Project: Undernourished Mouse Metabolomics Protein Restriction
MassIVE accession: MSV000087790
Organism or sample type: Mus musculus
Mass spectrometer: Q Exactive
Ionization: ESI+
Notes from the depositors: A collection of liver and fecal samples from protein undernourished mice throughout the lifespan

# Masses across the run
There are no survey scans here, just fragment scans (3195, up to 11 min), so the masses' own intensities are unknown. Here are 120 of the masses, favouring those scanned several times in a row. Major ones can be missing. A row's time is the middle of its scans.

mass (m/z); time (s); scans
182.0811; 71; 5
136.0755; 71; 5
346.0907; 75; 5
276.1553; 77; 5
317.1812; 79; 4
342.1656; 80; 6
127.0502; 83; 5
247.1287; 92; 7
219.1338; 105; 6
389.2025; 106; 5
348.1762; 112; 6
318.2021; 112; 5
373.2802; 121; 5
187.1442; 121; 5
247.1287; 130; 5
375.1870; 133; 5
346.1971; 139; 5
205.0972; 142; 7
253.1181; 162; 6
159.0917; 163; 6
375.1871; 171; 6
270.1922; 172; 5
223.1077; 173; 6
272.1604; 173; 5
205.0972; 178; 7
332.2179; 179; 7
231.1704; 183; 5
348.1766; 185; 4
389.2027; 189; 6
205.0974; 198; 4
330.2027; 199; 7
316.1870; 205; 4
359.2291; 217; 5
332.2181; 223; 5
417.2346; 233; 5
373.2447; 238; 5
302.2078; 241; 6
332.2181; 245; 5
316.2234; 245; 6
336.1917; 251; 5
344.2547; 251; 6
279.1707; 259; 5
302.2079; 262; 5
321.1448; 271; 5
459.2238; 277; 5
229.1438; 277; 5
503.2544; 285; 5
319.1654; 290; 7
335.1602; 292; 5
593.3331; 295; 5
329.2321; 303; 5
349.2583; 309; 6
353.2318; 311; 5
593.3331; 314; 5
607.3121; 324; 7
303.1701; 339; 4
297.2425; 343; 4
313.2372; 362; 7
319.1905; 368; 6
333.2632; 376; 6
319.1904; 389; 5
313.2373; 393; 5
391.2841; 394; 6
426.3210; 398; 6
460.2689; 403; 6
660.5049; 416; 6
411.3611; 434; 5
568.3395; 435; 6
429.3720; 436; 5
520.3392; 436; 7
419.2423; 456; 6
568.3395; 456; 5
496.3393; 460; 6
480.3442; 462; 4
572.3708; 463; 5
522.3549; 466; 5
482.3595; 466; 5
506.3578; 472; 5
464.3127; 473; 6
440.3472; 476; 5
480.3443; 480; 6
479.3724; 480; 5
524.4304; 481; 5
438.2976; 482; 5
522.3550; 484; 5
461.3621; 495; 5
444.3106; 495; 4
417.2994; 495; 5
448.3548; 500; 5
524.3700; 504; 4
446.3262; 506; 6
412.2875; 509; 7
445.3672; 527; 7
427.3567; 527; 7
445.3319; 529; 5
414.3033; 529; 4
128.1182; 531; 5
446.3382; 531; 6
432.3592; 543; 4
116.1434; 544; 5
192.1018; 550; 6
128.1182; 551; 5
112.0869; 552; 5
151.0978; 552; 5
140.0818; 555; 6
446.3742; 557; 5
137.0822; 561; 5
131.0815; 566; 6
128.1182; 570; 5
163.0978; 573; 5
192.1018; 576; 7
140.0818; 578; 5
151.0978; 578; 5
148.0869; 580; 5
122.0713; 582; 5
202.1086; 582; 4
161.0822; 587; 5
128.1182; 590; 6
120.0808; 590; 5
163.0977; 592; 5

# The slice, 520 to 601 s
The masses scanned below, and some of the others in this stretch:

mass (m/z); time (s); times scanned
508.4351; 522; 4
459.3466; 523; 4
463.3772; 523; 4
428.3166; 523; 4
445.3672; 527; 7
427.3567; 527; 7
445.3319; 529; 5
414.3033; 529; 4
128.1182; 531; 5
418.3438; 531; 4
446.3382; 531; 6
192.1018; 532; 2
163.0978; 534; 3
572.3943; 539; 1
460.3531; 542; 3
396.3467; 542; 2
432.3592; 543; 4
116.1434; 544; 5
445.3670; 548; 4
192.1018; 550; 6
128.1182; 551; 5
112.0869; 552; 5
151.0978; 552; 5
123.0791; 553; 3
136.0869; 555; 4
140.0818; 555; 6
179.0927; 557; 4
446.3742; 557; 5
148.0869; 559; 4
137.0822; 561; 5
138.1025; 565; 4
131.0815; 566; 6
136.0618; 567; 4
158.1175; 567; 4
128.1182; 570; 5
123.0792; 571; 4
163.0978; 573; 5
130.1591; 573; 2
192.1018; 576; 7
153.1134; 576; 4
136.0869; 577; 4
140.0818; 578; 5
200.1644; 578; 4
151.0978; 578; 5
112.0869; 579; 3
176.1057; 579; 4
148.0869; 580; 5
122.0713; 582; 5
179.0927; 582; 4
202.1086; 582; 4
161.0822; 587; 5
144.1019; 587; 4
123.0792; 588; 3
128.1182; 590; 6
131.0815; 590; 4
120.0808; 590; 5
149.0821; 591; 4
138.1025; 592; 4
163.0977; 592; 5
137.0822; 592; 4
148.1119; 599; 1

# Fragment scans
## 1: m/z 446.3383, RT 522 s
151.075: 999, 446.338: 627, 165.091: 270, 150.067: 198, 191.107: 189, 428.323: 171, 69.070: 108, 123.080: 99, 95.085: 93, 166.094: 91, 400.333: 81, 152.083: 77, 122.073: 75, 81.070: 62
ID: Tentative formulas, best first: C26H44N3O3+, score 0.35; C24H49NO4P+, score 0.17. Fragments with one fitting formula: 123.080 C8H11O+, 95.085 C7H11+, 81.070 C6H9+, 69.070 C5H9+.

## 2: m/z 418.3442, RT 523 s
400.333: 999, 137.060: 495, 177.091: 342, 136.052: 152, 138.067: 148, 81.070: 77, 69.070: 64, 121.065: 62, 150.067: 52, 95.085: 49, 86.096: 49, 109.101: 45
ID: Tentative formulas, best first: C23H49NO3P+, score 0.19. Neutral losses: H2O to 400.333. Fragments with one fitting formula: 121.065 C8H9O+, 81.070 C6H9+, 69.070 C5H9+.

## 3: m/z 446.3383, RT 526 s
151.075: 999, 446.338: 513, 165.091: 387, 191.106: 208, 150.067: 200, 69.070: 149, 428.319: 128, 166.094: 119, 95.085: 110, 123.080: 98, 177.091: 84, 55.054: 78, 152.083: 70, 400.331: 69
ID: Tentative formulas, best first: C26H44N3O3+, score 0.51. The first would be C26H43N3O3 as [M+H]+. If C26H44N3O3+: peaks explained: 400.331 C25H42N3O+, 191.106 C12H15O2+, 177.091 C11H13O2+, 165.091 C10H13O2+, 151.075 C9H11O2+, 123.080 C8H11O+, 95.085 C7H11+, 69.070 C5H9+, 55.054 C4H7+.

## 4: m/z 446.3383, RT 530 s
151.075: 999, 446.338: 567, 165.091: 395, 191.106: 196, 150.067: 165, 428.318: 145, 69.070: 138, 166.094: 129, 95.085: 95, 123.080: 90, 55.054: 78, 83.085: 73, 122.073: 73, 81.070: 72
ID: Tentative formulas, best first: C26H44N3O3+, score 0.49; C24H49NO4P+, score 0.14. Fragments with one fitting formula: 123.080 C8H11O+, 95.085 C7H11+, 83.085 C6H11+, 81.070 C6H9+, 69.070 C5H9+, 55.054 C4H7+.

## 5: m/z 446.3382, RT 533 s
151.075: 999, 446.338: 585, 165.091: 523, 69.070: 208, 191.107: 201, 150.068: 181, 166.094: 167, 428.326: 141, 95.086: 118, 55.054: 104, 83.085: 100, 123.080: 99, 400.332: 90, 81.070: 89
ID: Tentative formulas, best first: C26H44N3O3+, score 0.80. The first would be C26H43N3O3 as [M+H]+. If C26H44N3O3+: fragments: 428.326 C26H42N3O2+, 400.332 C25H42N3O+, 191.107 C12H15O2+, 165.091 C10H13O2+, 151.075 C9H11O2+, 123.080 C8H11O+, 95.086 C7H11+, 83.085 C6H11+, 81.070 C6H9+, 69.070 C5H9+, 55.054 C4H7+.

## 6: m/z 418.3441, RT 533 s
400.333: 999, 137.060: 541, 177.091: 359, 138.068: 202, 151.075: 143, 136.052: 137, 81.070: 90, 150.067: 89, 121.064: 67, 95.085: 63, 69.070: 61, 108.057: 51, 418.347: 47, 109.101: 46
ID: Tentative formulas, best first: C23H49NO3P+, score 0.19; C25H44N3O2+, score 0.13. Neutral losses: H2O to 400.333. Fragments with one fitting formula: 151.075 C9H11O2+, 137.060 C8H9O2+, 121.064 C8H9O+, 95.085 C7H11+, 81.070 C6H9+, 69.070 C5H9+.

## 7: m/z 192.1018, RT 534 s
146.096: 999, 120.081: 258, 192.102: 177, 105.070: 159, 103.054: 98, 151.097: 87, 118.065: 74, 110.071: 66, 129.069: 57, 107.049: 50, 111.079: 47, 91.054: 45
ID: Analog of 2-Hydroxy-N-phenylpropanamide (CC(O)C(=O)Nc1ccccc1); mass difference +26.0157, +C2H2. Likely C11H13NO2, observed as [M+H]+. The link is tentative.
Peak assignments:
  91.054 C7H7+
  103.054 C8H7+ (loss of C3H7NO2)
  105.070 C8H9+ (loss of C3H5NO2)
  118.065 C8H8N+ (loss of C3H6O2)
  120.081 C8H10N+ (loss of C3H4O2)
  129.069 C10H9+ (loss of CH5NO2)
  146.096 C10H12N+ (loss of CH2O2)
  192.102 precursor

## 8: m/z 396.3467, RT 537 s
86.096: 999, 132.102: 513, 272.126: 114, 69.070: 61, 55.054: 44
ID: Likely formula C24H45NO3 ([M+H]+, ion C24H46NO3+). Class: Carboxylic acids and derivatives.
Peak assignments:
  55.054 C4H7+
  69.070 C5H9+
  86.096 C5H12N+
  132.102 C6H14NO2+

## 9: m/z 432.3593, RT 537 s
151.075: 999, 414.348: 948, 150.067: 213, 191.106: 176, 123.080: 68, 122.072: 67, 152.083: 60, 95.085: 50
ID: Tentative formulas, best first: C26H46N3O2+, score 0.62. The first would be C26H45N3O2 as [M+H]+. If C26H46N3O2+: assigned ions: 414.348 C26H44N3O+, 191.106 C12H15O2+, 151.075 C9H11O2+, 123.080 C8H11O+, 95.085 C7H11+. Neutral losses: H2O to 414.348.

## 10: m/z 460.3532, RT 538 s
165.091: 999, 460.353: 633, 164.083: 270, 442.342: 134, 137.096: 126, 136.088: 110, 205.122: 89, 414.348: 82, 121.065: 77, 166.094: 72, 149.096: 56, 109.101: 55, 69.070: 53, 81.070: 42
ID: Tentative formulas, best first: C27H46N3O3+, score 0.87; C25H51NO4P+, score 0.12. The first would be C27H45N3O3 as [M+H]+. If C27H46N3O3+: fragments: 442.342 C27H44N3O2+, 414.348 C26H44N3O+, 205.122 C13H17O2+, 165.091 C10H13O2+, 149.096 C10H13O+, 137.096 C9H13O+, 121.065 C8H9O+, 109.101 C8H13+, 81.070 C6H9+, 69.070 C5H9+. Neutral losses: H2O to 442.342.

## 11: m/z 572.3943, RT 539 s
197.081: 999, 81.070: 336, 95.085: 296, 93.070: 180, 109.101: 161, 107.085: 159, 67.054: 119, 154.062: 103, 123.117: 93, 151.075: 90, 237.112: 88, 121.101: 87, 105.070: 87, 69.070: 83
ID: Likely formula C34H50O6 ([M+NH4]+, ion C34H54NO6+).
Peak assignments:
  67.054 C5H7+
  69.070 C5H9+
  81.070 C6H9+
  93.070 C7H9+
  95.085 C7H11+
  105.070 C8H9+
  107.085 C8H11+
  109.101 C8H13+
  121.101 C9H13+
  123.117 C9H15+
  151.075 C9H11O2+
  154.062 C8H10O3+•
  197.081 C10H13O4+
  237.112 C13H17O4+

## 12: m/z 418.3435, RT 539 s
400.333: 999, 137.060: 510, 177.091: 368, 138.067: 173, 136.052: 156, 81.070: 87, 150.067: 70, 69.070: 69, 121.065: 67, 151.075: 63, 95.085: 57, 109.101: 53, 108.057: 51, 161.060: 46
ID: Tentative formulas, best first: C25H44N3O2+, score 0.73. The first would be C25H43N3O2 as [M+H]+. If C25H44N3O2+: peaks explained: 400.333 C25H42N3O+, 177.091 C11H13O2+, 161.060 C10H9O2+, 151.075 C9H11O2+, 137.060 C8H9O2+, 121.065 C8H9O+, 109.101 C8H13+, 95.085 C7H11+, 81.070 C6H9+, 69.070 C5H9+. Neutral losses: H2O to 400.333.

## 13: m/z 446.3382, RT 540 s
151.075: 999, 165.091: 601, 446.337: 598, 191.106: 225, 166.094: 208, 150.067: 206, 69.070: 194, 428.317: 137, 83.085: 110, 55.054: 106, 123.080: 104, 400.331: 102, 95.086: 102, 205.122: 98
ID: Tentative formulas, best first: C26H44N3O3+, score 0.78; C24H49NO4P+, score 0.13. The first would be C26H43N3O3 as [M+H]+. If C26H44N3O3+: assigned ions: 400.331 C25H42N3O+, 205.122 C13H17O2+, 191.106 C12H15O2+, 165.091 C10H13O2+, 151.075 C9H11O2+, 123.080 C8H11O+, 95.086 C7H11+, 83.085 C6H11+, 69.070 C5H9+, 55.054 C4H7+.

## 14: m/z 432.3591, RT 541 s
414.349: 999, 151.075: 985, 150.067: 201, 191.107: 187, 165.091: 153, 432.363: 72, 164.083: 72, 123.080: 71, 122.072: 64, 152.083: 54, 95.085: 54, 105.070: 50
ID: Tentative formulas, best first: C26H46N3O2+, score 0.84. The first would be C26H45N3O2 as [M+H]+. If C26H46N3O2+: assigned product ions: 414.349 C26H44N3O+, 191.107 C12H15O2+, 165.091 C10H13O2+, 151.075 C9H11O2+, 123.080 C8H11O+, 105.070 C8H9+, 95.085 C7H11+. Neutral losses: H2O to 414.349.

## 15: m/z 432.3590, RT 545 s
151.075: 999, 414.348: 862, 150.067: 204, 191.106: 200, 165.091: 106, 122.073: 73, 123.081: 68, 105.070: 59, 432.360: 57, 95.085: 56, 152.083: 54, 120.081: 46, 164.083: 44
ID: Tentative formulas, best first: C26H46N3O2+, score 0.85. The first would be C26H45N3O2 as [M+H]+. If C26H46N3O2+: fragment formulas: 414.348 C26H44N3O+, 191.106 C12H15O2+, 165.091 C10H13O2+, 152.083 C7H10N3O+, 151.075 C9H11O2+, 123.081 C8H11O+, 120.081 C8H10N+, 105.070 C8H9+, 95.085 C7H11+. Neutral losses: H2O to 414.348.

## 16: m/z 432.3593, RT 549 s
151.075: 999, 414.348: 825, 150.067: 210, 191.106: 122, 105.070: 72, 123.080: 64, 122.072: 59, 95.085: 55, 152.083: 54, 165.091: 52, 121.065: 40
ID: Tentative formulas, best first: C26H46N3O2+, score 0.68. The first would be C26H45N3O2 as [M+H]+. If C26H46N3O2+: assigned ions: 414.348 C26H44N3O+, 191.106 C12H15O2+, 165.091 C10H13O2+, 152.083 C7H10N3O+, 151.075 C9H11O2+, 123.080 C8H11O+, 121.065 C8H9O+, 105.070 C8H9+, 95.085 C7H11+. Neutral losses: H2O to 414.348.

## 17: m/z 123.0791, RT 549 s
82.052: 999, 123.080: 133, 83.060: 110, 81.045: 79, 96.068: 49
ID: Fragments with one fitting formula: 83.060 C4H7N2+, 81.045 C4H5N2+.

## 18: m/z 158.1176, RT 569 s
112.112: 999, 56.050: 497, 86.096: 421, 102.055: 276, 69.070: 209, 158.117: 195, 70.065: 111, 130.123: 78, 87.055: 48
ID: Likely formula C8H15NO2 ([M+H]+, ion C8H16NO2+). Class: Carboxylic acids and derivatives.
Peak assignments:
  56.050 C3H6N+
  69.070 C5H9+ (loss of C3H7NO2)
  70.065 C4H8N+ (loss of C4H8O2)
  86.096 C5H12N+ (loss of C3H4O2)
  102.055 C4H8NO2+ (loss of C4H8)
  112.112 C7H14N+ (loss of CH2O2)
  130.123 C7H16NO+ (loss of CO)
  158.117 precursor
Candidates for C8H15NO2 [M+H]+, with the chance of each:
  2-(ethenylamino)-4-methylpentanoic acid, C=CNC(CC(C)C)C(=O)O 13%
  2-methyl-4-(2-methylpropyl)-1,3-oxazolidin-5-one, CC(C)CC1NC(C)OC1=O 4%
  not listed 83%

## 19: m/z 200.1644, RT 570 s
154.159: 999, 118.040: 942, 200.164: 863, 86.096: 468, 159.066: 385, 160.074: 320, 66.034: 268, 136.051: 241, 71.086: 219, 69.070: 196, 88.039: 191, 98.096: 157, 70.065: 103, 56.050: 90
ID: The ion is C11H22NO2+.
Peak assignments:
  56.050 C3H6N+
  66.034 C4H4N+
  69.070 C5H9+
  70.065 C4H8N+
  71.086 C5H11+
  86.096 C5H12N+
  88.039 C3H6NO2+
  98.096 C6H12N+
  154.159 C10H20N+ (loss of CH2O2)
  200.164 precursor

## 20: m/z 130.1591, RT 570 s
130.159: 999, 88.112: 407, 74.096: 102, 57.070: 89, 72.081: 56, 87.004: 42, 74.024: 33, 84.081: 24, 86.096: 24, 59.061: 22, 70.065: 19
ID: The ion is C8H20N+.
Peak assignments:
  57.070 C4H9+ (loss of C4H11N)
  72.081 C4H10N+ (loss of C4H10)
  74.096 C4H12N+ (loss of C4H8)
  86.096 C5H12N+ (loss of C3H8)
  88.112 C5H14N+ (loss of C3H6)
  130.159 precursor

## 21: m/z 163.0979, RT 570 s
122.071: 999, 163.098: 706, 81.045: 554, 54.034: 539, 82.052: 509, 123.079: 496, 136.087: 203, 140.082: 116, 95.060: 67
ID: The ion is C8H11N4+.
Peak assignments:
  54.034 C3H4N+
  81.045 C4H5N2+ (loss of C4H6N2)
  95.060 C5H7N2+ (loss of C3H4N2)
  122.071 C6H8N3+ (loss of C2H3N)
  123.079 C6H9N3+•
  136.087 C7H10N3+ (loss of HCN)
  163.098 precursor

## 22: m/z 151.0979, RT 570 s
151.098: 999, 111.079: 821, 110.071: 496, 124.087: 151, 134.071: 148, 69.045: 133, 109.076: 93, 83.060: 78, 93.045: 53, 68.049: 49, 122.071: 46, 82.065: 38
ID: The ion is C7H11N4+.
Peak assignments:
  68.049 C4H6N+ (loss of C3H5N3)
  69.045 C3H5N2+ (loss of C4H6N2)
  82.065 C5H8N+ (loss of C2H3N3)
  83.060 C4H7N2+ (loss of C3H4N2)
  93.045 C5H5N2+ (loss of C2H6N2)
  109.076 C6H9N2+ (loss of CH2N2)
  110.071 C5H8N3+ (loss of C2H3N)
  122.071 C6H8N3+ (loss of CH3N)
  124.087 C6H10N3+ (loss of HCN)
  134.071 C7H8N3+ (loss of NH3)
  151.098 precursor

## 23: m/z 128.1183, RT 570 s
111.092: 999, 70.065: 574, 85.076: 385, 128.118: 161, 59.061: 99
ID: The ion is C6H14N3+.
Peak assignments:
  59.061 C2H7N2+ (loss of C4H7N)
  70.065 C4H8N+ (loss of C2H6N2)
  85.076 C4H9N2+ (loss of C2H5N)
  111.092 C6H11N2+ (loss of NH3)
  128.118 precursor
Candidates for C6H13N3 [M+H]+, with the chance of each:
  2-(2-methyl-4,5-dihydroimidazol-1-yl)ethanamine, CC1=NCCN1CCN 10%
  not listed 90%

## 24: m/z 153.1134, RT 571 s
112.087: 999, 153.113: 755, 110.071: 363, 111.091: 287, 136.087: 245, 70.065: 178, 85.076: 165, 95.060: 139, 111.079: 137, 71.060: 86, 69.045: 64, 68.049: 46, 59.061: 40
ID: The ion is C7H13N4+.
Peak assignments:
  59.061 C2H7N2+ (loss of C5H6N2)
  68.049 C4H6N+ (loss of C3H7N3)
  69.045 C3H5N2+ (loss of C4H8N2)
  70.065 C4H8N+ (loss of C3H5N3)
  71.060 C3H7N2+ (loss of C4H6N2)
  85.076 C4H9N2+ (loss of C3H4N2)
  95.060 C5H7N2+ (loss of C2H6N2)
  110.071 C5H8N3+ (loss of C2H5N)
  111.091 C6H11N2+ (loss of CH2N2)
  112.087 C5H10N3+ (loss of C2H3N)
  136.087 C7H10N3+ (loss of NH3)
  153.113 precursor

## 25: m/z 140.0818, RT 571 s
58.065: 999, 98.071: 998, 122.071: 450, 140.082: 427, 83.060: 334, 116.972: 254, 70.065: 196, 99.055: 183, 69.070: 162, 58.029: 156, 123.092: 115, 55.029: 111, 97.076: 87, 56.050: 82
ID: The ion is C6H10N3O+.
Peak assignments:
  55.029 C2H3N2+ (loss of C4H7NO)
  56.050 C3H6N+ (loss of C3H4N2O)
  58.029 C2H4NO+ (loss of C4H6N2)
  58.065 C3H8N+ (loss of C3H2N2O)
  69.070 C5H9+ (loss of CHN3O)
  70.065 C4H8N+ (loss of C2H2N2O)
  83.060 C4H7N2+ (loss of C2H3NO)
  97.076 C5H9N2+ (loss of HNCO)
  98.071 C4H8N3+ (loss of C2H2O)
  99.055 C4H7N2O+ (loss of C2H3N)
  122.071 C6H8N3+ (loss of H2O)
  140.082 precursor

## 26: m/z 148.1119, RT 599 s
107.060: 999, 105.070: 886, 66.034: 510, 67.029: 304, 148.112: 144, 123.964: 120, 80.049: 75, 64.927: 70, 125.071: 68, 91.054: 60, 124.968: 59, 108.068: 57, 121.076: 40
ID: The ion is C10H14N+.

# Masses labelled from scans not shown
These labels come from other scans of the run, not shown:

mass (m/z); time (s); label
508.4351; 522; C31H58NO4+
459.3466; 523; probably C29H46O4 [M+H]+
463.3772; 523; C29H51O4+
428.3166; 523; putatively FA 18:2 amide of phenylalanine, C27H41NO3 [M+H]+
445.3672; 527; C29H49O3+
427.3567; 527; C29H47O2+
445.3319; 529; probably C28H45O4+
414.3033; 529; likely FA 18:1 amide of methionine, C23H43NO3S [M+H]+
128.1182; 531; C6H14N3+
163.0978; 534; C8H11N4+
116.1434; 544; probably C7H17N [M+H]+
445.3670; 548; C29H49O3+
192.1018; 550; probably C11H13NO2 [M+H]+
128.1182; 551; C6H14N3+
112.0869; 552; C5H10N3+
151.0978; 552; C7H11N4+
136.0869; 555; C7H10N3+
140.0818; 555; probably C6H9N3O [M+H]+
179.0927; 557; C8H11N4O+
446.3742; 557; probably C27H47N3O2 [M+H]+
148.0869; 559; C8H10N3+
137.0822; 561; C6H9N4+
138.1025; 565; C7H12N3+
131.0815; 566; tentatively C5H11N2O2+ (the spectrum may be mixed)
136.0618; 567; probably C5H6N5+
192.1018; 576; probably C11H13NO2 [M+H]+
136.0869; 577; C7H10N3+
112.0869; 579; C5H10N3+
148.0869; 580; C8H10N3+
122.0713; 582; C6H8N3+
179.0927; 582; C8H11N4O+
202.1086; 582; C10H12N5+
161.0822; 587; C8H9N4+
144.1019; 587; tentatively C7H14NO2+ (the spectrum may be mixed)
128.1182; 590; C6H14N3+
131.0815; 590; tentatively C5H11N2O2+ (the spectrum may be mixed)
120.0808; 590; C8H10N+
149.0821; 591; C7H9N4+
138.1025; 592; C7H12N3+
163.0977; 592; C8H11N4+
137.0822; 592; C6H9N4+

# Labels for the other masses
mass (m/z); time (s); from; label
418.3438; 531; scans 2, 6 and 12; not assigned
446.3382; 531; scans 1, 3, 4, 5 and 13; not assigned
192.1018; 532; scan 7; probably C11H13NO2 [M+H]+
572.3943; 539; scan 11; probably C34H50O6 [M+NH4]+
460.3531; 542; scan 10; not assigned
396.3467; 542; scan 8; probably C24H45NO3 [M+H]+
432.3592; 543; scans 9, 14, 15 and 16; not assigned
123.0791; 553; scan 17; not assigned
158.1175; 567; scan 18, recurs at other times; probably C8H15NO2 [M+H]+ (perhaps background, or a peak's tail)
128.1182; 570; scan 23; C6H14N3+
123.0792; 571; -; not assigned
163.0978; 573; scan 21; C8H11N4+
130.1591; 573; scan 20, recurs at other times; C8H20N+ (perhaps background, or a peak's tail)
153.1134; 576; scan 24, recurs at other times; C7H13N4+ (perhaps background, or a peak's tail)
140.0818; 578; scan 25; C6H10N3O+
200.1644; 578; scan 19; C11H22NO2+
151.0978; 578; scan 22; C7H11N4+
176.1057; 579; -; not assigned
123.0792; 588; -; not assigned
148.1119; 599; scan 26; probably C10H14N+